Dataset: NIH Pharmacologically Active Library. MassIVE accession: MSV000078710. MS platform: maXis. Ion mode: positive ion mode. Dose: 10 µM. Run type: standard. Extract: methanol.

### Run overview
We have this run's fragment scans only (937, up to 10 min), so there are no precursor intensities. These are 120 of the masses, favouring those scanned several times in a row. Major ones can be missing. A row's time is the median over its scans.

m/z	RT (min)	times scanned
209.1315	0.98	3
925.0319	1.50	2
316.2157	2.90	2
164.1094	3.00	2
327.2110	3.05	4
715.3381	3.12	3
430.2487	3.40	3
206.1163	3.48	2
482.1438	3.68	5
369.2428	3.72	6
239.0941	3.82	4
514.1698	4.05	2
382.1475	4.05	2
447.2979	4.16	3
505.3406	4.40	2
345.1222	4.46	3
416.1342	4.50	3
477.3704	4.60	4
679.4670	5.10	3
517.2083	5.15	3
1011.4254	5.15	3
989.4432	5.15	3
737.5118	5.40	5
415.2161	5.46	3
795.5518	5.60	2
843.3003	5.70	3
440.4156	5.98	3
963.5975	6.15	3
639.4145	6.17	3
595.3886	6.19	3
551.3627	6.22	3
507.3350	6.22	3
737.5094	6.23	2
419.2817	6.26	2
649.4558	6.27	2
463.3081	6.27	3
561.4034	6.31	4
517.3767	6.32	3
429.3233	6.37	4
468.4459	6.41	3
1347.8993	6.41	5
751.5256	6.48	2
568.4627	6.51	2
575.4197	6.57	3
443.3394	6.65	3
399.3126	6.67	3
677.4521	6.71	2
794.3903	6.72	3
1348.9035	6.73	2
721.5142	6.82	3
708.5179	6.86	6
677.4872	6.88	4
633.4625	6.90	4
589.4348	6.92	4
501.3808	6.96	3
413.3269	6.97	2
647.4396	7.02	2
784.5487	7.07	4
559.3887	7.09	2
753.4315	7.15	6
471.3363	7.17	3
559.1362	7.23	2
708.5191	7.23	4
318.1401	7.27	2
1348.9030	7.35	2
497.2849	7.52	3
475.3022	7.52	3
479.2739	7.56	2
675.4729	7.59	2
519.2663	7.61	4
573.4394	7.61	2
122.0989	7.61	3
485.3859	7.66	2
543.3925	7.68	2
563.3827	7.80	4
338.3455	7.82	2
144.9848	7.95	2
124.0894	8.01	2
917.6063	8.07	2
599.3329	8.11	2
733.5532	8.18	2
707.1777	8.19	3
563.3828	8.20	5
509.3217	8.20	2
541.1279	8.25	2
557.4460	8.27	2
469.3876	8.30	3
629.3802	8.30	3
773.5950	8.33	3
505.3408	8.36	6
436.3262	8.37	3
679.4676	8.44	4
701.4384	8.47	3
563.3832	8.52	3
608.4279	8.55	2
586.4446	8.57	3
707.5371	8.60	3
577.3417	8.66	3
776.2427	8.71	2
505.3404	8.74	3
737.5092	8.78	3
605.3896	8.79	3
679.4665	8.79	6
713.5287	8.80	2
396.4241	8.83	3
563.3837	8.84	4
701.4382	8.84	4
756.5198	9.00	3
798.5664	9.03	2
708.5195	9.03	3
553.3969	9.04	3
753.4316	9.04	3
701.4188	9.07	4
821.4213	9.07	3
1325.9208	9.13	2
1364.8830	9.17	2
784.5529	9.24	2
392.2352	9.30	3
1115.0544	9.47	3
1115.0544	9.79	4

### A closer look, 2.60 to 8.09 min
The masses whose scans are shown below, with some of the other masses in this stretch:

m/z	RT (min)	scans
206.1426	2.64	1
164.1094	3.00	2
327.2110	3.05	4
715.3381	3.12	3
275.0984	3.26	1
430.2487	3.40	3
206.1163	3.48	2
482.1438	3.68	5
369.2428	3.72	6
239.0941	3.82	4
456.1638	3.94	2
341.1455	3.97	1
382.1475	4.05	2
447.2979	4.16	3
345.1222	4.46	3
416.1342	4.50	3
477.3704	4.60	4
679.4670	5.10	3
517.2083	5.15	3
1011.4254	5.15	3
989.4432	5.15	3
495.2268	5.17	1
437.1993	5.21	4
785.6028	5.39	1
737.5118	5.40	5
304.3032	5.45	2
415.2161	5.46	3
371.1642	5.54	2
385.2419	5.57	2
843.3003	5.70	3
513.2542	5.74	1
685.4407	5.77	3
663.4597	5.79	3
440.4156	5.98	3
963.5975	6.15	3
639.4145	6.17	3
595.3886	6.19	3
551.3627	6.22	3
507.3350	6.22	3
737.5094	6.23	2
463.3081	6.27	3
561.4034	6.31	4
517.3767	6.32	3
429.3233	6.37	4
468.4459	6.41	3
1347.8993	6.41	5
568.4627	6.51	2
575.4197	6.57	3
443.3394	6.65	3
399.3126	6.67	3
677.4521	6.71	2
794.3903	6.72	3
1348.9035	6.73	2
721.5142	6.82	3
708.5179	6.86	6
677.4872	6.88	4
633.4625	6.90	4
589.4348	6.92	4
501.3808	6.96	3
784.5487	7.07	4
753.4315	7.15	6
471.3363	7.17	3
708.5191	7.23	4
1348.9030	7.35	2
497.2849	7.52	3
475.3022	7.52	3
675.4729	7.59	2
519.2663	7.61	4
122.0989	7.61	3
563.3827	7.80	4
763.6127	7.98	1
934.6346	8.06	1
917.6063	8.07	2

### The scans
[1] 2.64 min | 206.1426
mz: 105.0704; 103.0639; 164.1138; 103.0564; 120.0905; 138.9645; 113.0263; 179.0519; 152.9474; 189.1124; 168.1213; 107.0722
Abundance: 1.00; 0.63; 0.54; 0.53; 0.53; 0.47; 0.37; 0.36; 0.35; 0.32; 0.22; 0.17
Tentatively Phenformin, N=C(N)N=C(N)NCCc1ccccc1 or a related isomer (C10H15N5, [M+H]+). Much of the strong signal is not assigned to this ion.

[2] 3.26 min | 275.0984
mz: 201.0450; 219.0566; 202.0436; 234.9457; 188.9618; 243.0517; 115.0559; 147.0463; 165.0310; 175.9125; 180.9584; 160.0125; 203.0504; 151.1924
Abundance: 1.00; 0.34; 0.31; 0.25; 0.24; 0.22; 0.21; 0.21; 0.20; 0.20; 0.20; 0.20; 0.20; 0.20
Probably not a sample metabolite as such: calcium adduct ion, CaC14H19O3+. This scan alone may not settle the call.

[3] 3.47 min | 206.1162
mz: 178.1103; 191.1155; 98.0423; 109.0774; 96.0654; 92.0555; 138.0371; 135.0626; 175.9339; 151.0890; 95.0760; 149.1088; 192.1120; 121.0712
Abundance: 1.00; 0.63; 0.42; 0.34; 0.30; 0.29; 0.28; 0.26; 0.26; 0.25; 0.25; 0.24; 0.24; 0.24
Tentative composition C12H16NO2+. May be an in-source fragment. Much of the strong signal is not assigned to this ion.

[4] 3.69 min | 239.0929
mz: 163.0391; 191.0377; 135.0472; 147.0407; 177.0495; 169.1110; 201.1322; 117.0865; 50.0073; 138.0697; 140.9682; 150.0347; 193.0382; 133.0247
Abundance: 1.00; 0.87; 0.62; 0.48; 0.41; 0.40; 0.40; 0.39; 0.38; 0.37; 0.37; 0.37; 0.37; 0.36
Tentative composition C12H15O5+. This scan alone may not settle the call. Much of the strong signal is not assigned to this ion.

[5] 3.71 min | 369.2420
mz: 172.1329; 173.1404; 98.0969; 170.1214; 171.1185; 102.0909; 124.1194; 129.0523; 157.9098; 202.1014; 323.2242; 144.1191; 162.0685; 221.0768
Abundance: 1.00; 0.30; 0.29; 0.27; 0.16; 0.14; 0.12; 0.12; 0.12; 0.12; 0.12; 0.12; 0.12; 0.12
Tentatively Perindopril, CCCC(NC(C)C(=O)N1C(C(=O)O)CC2CCCCC21)C(=O)OCC or a related isomer (C19H32N2O5, [M+H]+). Class: Carboxylic acids and derivatives.
Peak assignments: 172.1329 C9H18NO2+; 102.0909 C5H12NO+; 98.0969 C6H12N+

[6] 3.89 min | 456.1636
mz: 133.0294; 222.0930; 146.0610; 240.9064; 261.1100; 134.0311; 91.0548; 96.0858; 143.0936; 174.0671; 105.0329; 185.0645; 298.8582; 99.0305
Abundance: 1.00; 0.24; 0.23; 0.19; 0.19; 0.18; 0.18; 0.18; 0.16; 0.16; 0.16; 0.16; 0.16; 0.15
Tentative composition C28H26NO3S+. This ion alone may not settle the call.
Peak assignments: 185.0645 C9H13O2S+; 146.0610 C9H8NO+; 133.0294 C8H5O2+; 105.0329 C7H5O+; 91.0548 C7H7+

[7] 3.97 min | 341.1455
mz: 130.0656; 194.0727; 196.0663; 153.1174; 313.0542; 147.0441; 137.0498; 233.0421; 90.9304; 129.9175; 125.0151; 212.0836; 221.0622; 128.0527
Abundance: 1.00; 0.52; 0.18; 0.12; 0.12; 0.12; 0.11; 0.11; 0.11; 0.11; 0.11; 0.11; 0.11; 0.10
[M+H]+ of C20H21ClN2O; probably OC1(c2ccc(Cl)cc2)CCN(Cc2c[nH]c3ccccc23)CC1 or a near isomer. This scan alone may not settle the call.
Peak assignments: 212.0836 C11H15ClNO+; 194.0727 C11H13ClN+; 130.0656 C9H8N+; 125.0151 C7H6Cl+
Possible structures for C20H21ClN2O [M+H]+ (probability): OC1(c2ccc(Cl)cc2)CCN(Cc2c[nH]c3ccccc23)CC1 0.45; 3-(4-chlorophenyl)-1-(1H-indol-3-ylmethyl)piperidin-3-ol, OC1(c2ccc(Cl)cc2)CCCN(Cc2c[nH]c3ccccc23)C1 0.08; 4-(2-chlorophenyl)-1-(1H-indol-3-ylmethyl)piperidin-4-ol, OC1(c2ccccc2Cl)CCN(Cc2c[nH]c3ccccc23)CC1 0.07; 4-(3-chlorophenyl)-1-(1H-indol-3-ylmethyl)piperidin-4-ol, OC1(c2cccc(Cl)c2)CCN(Cc2c[nH]c3ccccc23)CC1 0.04; not listed 0.36

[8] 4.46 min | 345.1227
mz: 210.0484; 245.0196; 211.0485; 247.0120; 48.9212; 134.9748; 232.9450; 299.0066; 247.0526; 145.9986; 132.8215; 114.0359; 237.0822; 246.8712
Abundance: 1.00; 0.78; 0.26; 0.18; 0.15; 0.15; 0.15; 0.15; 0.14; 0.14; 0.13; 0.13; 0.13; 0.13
Tentatively Clorotepine, CN1CCN(C2Cc3ccccc3Sc3ccc(Cl)cc32)CC1 (C19H21ClN2S, [M+H]+).
Peak assignments: 245.0196 C14H10ClS+; 114.0359 C5H8NS+
Possible structures for C19H21ClN2S [M+H]+ (probability): Clorotepine, CN1CCN(C2Cc3ccccc3Sc3ccc(Cl)cc32)CC1 0.58; not listed 0.42

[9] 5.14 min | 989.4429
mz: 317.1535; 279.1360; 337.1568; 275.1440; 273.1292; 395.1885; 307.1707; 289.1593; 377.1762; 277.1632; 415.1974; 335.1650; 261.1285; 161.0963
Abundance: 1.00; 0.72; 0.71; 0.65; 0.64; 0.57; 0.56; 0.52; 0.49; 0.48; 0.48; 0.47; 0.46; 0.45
Tentative composition C52H65F4O14+. This ion alone may not settle the call.

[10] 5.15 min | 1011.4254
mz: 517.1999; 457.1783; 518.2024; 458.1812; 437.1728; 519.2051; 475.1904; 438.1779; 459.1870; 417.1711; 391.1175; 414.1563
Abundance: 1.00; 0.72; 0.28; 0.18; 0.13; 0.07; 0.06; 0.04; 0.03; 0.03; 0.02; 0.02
Tentative composition C52H64F4NaO14+. This ion alone may not settle the call.

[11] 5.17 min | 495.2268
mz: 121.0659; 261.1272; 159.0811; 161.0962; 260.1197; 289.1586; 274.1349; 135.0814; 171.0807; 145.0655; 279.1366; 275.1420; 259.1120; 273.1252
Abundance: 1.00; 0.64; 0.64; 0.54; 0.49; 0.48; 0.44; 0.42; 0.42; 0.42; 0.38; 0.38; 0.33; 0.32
Tentative composition C27H37ClFO5+.

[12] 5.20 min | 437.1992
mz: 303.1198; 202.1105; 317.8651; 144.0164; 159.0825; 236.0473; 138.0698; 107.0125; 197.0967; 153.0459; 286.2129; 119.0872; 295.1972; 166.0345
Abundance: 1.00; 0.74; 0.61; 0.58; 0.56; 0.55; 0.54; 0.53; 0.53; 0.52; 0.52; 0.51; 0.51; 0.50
Tentative composition C24H30NaO6+. This ion alone may not settle the call.

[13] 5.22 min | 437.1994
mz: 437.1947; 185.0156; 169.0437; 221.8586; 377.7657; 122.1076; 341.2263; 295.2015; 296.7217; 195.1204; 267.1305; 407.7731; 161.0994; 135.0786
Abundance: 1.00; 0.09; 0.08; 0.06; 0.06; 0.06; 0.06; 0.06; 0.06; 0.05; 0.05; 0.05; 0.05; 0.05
Tentative composition C24H31ClN2NaO2+. This ion alone may not settle the call.
Peak assignments: 437.1947 C24H31ClN2NaO2+ precursor; 185.0156 C12H6Cl+

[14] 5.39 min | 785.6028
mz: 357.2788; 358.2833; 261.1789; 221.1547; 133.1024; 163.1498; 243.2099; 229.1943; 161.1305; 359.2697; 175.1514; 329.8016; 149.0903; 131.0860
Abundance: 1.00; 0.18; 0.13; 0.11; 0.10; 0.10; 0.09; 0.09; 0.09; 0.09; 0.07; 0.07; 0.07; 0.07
Tentative composition C48H81O8+. This scan alone may not settle the call.
Peak assignments: 359.2697 C27H35+; 357.2788 C24H37O2+; 243.2099 C18H27+; 229.1943 C17H25+; 221.1547 C14H21O2+; 161.1305 C12H17+; 133.1024 C10H13+; 131.0860 C10H11+

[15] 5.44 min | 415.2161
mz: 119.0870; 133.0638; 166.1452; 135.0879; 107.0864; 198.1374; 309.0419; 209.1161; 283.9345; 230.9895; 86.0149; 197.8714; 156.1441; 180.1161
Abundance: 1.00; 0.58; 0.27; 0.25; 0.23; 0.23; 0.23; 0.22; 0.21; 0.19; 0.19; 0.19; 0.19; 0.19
Tentative composition C24H31O6+. This scan alone may not settle the call.
Peak assignments: 209.1161 C12H17O3+; 133.0638 C9H9O+; 119.0870 C9H11+; 107.0864 C8H11+

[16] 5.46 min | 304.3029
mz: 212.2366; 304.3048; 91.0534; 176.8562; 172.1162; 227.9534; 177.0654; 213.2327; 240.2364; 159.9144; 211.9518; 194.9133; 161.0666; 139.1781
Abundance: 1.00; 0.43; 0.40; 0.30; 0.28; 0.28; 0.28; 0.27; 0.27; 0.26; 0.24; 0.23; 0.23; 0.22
Tentative composition C21H38N+. This scan alone may not settle the call. Much of the strong signal is not assigned to this ion.

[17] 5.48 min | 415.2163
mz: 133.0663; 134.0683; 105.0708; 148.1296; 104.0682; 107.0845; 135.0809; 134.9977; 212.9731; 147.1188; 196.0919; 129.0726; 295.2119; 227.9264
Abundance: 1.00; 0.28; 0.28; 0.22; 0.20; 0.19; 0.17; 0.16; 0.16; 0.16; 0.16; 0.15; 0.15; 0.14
Tentative composition C24H31O6+. This scan alone may not settle the call. Much of the strong signal is not assigned to this ion.

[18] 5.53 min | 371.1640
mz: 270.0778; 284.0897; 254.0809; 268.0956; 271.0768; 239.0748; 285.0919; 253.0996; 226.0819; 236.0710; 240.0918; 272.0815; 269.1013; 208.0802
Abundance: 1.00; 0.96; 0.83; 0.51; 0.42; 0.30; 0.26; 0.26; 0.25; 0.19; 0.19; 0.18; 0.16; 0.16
Tentative composition C20H23N2O5+. This scan alone may not settle the call.
Peak assignments: 284.0897 C16H14NO4+ (loss of C4H9NO); 271.0768 C19H11O2+; 268.0956 C16H14NO3+; 254.0809 C15H12NO3+; 236.0710 C15H10NO2+

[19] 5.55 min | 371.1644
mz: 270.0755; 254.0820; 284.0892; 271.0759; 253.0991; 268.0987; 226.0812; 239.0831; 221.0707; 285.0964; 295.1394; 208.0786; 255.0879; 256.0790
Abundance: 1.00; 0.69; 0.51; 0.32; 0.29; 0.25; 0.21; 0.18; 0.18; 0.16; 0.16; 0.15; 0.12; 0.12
Tentative composition C20H23N2O5+. This scan alone may not settle the call.
Peak assignments: 284.0892 C16H14NO4+ (loss of C4H9NO); 270.0755 C15H12NO4+; 254.0820 C15H12NO3+; 253.0991 C15H13N2O2+; 221.0707 C14H9N2O+

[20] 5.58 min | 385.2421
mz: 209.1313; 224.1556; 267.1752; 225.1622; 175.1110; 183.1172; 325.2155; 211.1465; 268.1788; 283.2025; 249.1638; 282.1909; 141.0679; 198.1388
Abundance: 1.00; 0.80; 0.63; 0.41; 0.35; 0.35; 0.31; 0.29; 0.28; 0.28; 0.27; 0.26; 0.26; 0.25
Tentative composition C24H33O4+. This scan alone may not settle the call.
Peak assignments: 325.2155 C22H29O2+ (loss of C2H4O2); 283.2025 C20H27O+; 267.1752 C19H23O+; 249.1638 C19H21+; 225.1622 C17H21+; 211.1465 C16H19+; 209.1313 C16H17+; 183.1172 C14H15+; 175.1110 C12H15O+; 141.0679 C11H9+

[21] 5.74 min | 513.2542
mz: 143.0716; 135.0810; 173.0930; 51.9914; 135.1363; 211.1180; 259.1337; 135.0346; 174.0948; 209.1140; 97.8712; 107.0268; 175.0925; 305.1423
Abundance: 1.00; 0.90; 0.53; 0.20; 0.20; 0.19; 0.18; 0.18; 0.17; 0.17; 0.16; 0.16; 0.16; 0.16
Tentative composition C29H37O8+. This ion alone may not settle the call. Much of the strong signal is not assigned to this ion.

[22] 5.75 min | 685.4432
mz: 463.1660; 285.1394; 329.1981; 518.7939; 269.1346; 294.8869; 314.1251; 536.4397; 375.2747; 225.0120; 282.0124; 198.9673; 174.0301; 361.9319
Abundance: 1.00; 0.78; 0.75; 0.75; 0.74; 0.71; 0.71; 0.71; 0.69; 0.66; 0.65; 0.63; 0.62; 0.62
Tentative composition C42H63NaO4P+. This ion alone may not settle the call.

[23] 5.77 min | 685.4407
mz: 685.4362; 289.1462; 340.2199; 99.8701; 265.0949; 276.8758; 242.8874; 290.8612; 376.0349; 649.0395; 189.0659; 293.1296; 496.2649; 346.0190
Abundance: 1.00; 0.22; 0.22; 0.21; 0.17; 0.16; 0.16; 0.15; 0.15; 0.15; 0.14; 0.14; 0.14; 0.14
Tentative composition C42H63NaO4P+. This ion alone may not settle the call.

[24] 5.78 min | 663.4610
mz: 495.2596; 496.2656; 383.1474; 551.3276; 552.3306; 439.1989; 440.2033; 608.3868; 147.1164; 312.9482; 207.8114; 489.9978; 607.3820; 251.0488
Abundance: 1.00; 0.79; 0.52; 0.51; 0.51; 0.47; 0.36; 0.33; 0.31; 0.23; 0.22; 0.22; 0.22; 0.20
Tentative composition C42H64O4P+. This scan alone may not settle the call. Much of the strong signal is not assigned to this ion.

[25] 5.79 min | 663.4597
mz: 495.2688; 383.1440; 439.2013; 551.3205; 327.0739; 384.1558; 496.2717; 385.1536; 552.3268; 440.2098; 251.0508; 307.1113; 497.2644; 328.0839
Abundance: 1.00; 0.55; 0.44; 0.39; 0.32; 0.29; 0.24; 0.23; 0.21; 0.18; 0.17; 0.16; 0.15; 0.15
Tentative composition C42H64O4P+.
Peak assignments: 551.3205 C34H48O4P+; 495.2688 C30H40O4P+; 439.2013 C26H32O4P+; 385.1536 C22H26O4P+; 383.1440 C22H24O4P+; 327.0739 C18H16O4P+
Possible structures for C42H63O4P [M+H]+ (probability): Tris(2,4-di-tert-butylphenyl)phosphate, CC(C)(C)c1ccc(OP(=O)(Oc2ccc(C(C)(C)C)cc2C(C)(C)C)Oc2ccc(C(C)(C)C)cc2C(C)(C)C)c(C(C)(C)C)c1 0.16; not listed 0.84

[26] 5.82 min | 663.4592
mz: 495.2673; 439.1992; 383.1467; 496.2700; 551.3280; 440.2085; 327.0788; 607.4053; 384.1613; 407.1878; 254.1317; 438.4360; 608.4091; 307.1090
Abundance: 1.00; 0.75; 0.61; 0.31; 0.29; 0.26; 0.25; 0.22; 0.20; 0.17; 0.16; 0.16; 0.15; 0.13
Tentative composition C42H64O4P+.
Peak assignments: 551.3280 C34H48O4P+; 495.2673 C30H40O4P+; 439.1992 C26H32O4P+
Possible structures for C42H63O4P [M+H]+ (probability): Tris(2,4-di-tert-butylphenyl)phosphate, CC(C)(C)c1ccc(OP(=O)(Oc2ccc(C(C)(C)C)cc2C(C)(C)C)Oc2ccc(C(C)(C)C)cc2C(C)(C)C)c(C(C)(C)C)c1 0.16; not listed 0.84

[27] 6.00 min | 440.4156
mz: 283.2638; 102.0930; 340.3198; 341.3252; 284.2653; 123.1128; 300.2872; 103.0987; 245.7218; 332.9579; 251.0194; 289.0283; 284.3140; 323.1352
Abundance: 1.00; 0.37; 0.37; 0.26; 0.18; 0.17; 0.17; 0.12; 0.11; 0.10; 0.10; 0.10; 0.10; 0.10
C27H54NO3+; most likely C27H53NO3 as [M+H]+. No structure assigned. This scan alone may not settle the call.
Peak assignments: 340.3198 C21H42NO2+; 300.2872 C18H38NO2+; 283.2638 C18H35O2+
Possible structures for C27H53NO3 [M+H]+ (probability): CCCCCCCCCCCCCCCC(=O)OCCN1C(C)(C)CC(O)CC1(C)C (in silico) 0.15; not listed 0.85

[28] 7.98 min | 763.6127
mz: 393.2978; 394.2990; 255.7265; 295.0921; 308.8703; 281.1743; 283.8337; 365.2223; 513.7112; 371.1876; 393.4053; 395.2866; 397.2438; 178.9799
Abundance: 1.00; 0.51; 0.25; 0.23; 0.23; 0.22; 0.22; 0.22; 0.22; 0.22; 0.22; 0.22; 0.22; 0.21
Tentative composition C44H84NaO8+. This ion alone may not settle the call. Much of the strong signal is not assigned to this ion.

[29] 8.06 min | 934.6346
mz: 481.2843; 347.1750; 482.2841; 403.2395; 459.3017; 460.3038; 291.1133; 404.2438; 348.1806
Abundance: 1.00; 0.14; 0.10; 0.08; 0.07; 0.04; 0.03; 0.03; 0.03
C56H90NO6P2+; most likely C28H43O3P as [2M+NH4]+. No structure assigned. This ion alone may not settle the call.

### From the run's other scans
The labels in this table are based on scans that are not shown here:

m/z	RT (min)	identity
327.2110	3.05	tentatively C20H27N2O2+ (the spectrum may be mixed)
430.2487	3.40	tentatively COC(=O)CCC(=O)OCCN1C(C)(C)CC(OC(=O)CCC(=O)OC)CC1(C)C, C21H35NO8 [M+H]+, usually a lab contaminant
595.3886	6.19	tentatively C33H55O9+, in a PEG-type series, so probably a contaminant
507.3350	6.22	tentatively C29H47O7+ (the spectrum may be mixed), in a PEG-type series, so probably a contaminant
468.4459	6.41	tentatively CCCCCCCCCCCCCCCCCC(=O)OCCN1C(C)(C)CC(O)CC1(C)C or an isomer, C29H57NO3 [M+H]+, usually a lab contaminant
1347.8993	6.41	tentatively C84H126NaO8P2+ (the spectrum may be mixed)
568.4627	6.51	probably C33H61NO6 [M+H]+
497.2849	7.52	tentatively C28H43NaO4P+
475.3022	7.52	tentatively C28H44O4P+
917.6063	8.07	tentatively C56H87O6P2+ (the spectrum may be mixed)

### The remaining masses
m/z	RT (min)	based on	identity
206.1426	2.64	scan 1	tentatively Phenformin or an isomer, C10H15N5 [M+H]+ (the spectrum may be mixed)
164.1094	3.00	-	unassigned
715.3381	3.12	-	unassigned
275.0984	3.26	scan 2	probably a calcium adduct ion
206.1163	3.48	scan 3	tentatively C12H16NO2+ (the spectrum may be mixed)
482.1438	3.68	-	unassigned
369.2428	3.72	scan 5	tentatively Perindopril or an isomer, C19H32N2O5 [M+H]+
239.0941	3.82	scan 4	tentatively C12H15O5+ (the spectrum may be mixed)
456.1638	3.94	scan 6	tentatively C28H26NO3S+
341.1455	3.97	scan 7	likely OC1(c2ccc(Cl)cc2)CCN(Cc2c[nH]c3ccccc23)CC1 or an isomer, C20H21ClN2O [M+H]+
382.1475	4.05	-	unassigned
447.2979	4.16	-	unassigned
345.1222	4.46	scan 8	tentatively Clorotepine, C19H21ClN2S [M+H]+
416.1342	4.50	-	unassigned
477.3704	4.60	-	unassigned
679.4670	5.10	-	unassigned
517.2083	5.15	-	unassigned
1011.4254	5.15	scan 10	tentatively C52H64F4NaO14+
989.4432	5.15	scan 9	tentatively C52H65F4O14+
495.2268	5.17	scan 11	tentatively C27H37ClFO5+
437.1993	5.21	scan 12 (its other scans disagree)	tentatively C24H30NaO6+
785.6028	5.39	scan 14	tentatively C48H81O8+
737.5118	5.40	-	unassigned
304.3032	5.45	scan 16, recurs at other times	tentatively C21H38N+ (the spectrum may be mixed) (perhaps background, or a peak's tail)
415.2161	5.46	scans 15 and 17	tentatively C24H31O6+
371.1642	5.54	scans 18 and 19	tentatively C20H23N2O5+
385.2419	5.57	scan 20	tentatively C24H33O4+
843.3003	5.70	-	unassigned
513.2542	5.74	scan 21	tentatively C29H37O8+ (the spectrum may be mixed)
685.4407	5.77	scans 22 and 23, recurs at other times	tentatively C42H63NaO4P+ (perhaps background, or a peak's tail)
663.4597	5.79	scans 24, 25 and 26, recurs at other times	tentatively C42H64O4P+ (the spectrum may be mixed) (perhaps background, or a peak's tail)
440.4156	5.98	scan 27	probably C27H53NO3 [M+H]+
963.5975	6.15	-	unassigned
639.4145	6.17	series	probably an ethoxylated polymer, in a series with steps of C2H4O
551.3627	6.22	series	probably an ethoxylated polymer, in a series with steps of C2H4O
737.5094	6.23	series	probably an ethoxylated polymer, in a series with steps of C2H4O
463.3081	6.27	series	probably an ethoxylated polymer, in a series with steps of C2H4O
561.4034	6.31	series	probably an ethoxylated polymer, in a series with steps of C2H4O
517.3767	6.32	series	probably an ethoxylated polymer, in a series with steps of C2H4O
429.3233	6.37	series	probably an ethoxylated polymer, in a series with steps of C2H4O
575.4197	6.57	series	probably an ethoxylated polymer, in a series with steps of C2H4O
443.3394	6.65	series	probably an ethoxylated polymer, in a series with steps of C2H4O
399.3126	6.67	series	probably an ethoxylated polymer, in a series with steps of C2H4O
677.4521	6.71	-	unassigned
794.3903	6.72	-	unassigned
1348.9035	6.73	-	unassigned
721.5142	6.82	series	probably an ethoxylated polymer, in a series with steps of C2H4O
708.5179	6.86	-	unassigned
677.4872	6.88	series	probably an ethoxylated polymer, in a series with steps of C2H4O
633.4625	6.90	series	probably an ethoxylated polymer, in a series with steps of C2H4O
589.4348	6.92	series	probably an ethoxylated polymer, in a series with steps of C2H4O
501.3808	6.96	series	probably an ethoxylated polymer, in a series with steps of C2H4O
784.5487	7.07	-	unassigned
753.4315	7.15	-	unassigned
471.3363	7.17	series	probably an ethoxylated polymer, in a series with steps of C2H4O
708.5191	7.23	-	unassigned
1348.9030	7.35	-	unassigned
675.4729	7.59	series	probably an ethoxylated polymer, in a series with steps of C2H4O
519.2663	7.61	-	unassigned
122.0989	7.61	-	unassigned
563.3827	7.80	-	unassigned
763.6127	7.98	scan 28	tentatively C44H84NaO8+ (the spectrum may be mixed)
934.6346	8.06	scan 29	probably C28H43O3P [2M+NH4]+